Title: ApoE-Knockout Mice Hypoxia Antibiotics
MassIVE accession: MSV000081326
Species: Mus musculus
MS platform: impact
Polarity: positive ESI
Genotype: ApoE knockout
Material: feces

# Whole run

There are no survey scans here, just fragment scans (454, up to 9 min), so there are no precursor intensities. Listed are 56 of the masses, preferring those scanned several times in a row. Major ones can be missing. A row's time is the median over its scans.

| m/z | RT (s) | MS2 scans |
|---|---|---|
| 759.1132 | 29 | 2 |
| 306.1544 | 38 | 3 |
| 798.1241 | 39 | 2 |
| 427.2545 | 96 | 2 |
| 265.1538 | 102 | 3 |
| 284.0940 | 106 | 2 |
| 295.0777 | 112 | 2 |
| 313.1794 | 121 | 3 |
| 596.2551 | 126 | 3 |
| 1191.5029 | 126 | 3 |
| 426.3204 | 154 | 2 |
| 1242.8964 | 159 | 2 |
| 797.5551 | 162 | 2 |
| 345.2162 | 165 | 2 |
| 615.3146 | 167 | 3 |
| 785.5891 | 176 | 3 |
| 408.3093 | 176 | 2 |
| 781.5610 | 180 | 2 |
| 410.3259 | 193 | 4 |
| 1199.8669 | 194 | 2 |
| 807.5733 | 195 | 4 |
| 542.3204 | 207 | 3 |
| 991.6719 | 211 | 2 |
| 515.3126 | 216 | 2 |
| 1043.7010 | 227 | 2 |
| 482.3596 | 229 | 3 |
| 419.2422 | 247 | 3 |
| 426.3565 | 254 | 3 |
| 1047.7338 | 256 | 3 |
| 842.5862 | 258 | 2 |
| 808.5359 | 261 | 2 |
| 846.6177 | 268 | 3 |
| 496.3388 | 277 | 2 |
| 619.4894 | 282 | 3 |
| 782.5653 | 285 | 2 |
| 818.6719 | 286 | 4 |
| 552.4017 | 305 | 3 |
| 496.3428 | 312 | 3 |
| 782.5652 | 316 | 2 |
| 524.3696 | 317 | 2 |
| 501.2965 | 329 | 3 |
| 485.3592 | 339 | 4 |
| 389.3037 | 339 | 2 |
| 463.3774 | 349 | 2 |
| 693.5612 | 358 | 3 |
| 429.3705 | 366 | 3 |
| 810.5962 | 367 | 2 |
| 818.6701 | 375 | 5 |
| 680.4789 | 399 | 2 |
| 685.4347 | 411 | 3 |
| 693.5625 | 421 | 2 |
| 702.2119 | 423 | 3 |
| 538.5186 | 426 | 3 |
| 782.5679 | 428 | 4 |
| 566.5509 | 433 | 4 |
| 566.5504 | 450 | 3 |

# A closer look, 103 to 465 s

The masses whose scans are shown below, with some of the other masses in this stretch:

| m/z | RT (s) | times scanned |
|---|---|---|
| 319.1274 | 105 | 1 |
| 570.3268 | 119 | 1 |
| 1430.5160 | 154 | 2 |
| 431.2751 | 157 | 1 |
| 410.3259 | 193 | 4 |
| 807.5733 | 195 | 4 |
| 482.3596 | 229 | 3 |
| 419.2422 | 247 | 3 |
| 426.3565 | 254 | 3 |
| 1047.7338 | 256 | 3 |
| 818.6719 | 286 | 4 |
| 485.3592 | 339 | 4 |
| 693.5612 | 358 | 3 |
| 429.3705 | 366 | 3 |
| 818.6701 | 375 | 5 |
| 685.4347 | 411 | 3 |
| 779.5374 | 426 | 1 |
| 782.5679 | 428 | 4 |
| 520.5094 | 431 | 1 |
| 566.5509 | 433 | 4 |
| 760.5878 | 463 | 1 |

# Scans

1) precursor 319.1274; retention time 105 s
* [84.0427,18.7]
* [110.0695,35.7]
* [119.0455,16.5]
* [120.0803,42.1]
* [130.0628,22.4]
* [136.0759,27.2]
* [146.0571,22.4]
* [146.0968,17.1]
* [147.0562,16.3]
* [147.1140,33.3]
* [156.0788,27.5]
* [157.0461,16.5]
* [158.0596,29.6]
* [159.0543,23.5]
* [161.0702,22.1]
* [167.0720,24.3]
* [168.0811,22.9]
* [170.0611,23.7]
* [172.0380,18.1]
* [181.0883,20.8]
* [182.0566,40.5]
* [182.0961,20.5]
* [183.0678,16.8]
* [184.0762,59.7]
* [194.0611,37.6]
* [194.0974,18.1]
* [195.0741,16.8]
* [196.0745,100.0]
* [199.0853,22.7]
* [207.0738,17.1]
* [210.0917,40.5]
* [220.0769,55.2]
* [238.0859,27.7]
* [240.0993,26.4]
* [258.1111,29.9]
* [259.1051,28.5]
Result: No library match. Formula: undetermined. Mass differences fit C2H4O2 to 259.1051. Small ions: 120.0803 C8H10N+. Commonly read as 120.0803 (phenylalanine immonium), though other structures fit.

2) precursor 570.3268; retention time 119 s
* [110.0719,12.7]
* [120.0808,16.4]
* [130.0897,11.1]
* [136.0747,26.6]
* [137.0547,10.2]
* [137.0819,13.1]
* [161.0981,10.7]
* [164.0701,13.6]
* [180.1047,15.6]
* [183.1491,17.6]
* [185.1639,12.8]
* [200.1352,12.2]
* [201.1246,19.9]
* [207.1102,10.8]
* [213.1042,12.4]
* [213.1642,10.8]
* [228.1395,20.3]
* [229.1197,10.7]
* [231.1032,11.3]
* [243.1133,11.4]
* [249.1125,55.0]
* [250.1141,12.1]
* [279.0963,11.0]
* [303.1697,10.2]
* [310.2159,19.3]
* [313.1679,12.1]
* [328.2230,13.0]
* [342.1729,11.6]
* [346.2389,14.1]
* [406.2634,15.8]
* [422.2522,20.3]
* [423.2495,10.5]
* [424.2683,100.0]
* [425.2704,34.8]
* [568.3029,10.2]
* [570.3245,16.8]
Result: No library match. Formula: undetermined. Mass differences fit C6H10O4 to 424.2683. Small ions: 120.0808 C8H10N+. Commonly read as 120.0808 (phenylalanine immonium), though other structures fit.

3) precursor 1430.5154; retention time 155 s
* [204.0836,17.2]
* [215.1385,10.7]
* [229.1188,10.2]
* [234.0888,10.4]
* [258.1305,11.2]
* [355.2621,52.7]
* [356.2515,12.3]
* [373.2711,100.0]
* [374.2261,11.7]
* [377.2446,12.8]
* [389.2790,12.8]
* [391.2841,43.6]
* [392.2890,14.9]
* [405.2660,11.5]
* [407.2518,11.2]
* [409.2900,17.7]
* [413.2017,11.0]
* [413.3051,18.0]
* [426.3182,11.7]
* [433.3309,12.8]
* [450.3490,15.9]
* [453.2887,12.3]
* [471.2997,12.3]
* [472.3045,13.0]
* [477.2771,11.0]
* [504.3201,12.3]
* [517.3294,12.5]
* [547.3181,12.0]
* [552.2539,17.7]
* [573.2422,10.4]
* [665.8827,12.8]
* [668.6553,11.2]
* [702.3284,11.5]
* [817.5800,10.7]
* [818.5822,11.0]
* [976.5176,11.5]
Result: Tentative composition C65H84N13O18S3+.
Annotated peaks:
215.1385 C10H19N2O3+

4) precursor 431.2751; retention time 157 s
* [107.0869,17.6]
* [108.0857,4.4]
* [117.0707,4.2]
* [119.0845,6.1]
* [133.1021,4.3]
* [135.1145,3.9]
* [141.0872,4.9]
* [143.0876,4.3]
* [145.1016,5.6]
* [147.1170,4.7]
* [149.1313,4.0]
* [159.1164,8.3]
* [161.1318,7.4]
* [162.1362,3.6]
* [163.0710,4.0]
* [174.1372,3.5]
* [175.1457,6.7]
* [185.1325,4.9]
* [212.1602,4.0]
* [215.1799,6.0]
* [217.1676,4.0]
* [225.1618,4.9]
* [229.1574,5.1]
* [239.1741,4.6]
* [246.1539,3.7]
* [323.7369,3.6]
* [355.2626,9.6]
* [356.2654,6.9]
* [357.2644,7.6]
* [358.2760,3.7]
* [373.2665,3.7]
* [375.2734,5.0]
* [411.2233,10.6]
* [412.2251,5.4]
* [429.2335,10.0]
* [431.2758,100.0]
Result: Tentative composition C24H40NaO5+.

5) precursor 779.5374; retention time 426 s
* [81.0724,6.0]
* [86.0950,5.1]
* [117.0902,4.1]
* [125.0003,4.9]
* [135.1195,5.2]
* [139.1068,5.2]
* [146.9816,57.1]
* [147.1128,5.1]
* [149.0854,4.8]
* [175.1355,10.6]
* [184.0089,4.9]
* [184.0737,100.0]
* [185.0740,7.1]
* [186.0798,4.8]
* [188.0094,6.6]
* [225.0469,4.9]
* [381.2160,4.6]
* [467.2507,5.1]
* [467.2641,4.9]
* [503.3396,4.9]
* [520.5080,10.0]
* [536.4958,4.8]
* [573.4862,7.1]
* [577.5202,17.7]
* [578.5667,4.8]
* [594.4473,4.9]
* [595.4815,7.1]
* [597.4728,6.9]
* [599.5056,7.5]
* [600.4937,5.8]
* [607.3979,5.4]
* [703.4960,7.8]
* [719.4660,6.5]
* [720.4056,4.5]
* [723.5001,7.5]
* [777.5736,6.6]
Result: Tentative composition C44H77NO8P+. The selected precursor is its M+1 isotope peak.

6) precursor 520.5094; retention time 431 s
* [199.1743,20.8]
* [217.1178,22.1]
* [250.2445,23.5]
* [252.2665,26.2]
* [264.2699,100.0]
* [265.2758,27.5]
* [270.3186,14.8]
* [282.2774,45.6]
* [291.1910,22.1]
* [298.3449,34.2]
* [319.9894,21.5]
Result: The ion is C34H66NO2+.

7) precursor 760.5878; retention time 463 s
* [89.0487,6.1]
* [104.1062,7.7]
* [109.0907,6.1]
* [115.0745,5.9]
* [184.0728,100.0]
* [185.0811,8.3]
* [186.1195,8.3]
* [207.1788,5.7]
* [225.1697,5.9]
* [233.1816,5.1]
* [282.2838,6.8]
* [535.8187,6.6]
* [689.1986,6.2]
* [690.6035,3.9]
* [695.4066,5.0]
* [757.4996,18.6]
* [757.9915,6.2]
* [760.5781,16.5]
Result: Likely formula C42H82NO8P ([M+H]+, ion C42H83NO8P+). Class: Glycerophospholipids.
Annotated peaks:
104.1062 C5H14NO+
115.0745 C6H11O2+
184.0728 C5H15NO4P+
760.5781 C42H83NO8P+ (precursor)

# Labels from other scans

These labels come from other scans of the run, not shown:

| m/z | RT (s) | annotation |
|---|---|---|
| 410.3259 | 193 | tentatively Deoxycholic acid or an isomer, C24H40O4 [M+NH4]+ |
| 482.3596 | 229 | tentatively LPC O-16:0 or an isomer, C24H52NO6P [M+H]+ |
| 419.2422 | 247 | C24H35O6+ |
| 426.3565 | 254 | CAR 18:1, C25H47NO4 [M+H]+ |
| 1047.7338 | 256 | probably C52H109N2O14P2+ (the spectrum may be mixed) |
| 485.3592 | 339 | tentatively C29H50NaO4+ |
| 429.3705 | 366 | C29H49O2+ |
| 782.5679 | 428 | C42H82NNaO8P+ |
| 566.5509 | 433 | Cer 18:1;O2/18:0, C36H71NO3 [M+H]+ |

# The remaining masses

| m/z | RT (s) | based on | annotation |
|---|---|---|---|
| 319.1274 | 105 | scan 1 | unknown |
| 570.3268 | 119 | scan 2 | unknown |
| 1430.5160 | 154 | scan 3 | tentatively C65H84N13O18S3+ |
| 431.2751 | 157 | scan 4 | tentatively C24H40NaO5+ |
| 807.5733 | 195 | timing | probably [2M+Na]+ of the molecule that gives 410.3259 (tentatively Deoxycholic acid or an isomer) |
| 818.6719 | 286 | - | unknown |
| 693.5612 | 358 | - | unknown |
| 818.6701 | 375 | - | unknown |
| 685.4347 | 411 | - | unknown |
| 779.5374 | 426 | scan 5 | perhaps an isotope peak of C44H77NO8P+ |
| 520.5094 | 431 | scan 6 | probably C34H66NO2+ |
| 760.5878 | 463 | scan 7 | probably C42H82NO8P [M+H]+ |

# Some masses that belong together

- At 193 s, 2 masses probably come from one molecule, tentatively Deoxycholic acid or an isomer (C24H40O4): 410.3259 [M+NH4]+ and 807.5733 [2M+Na]+.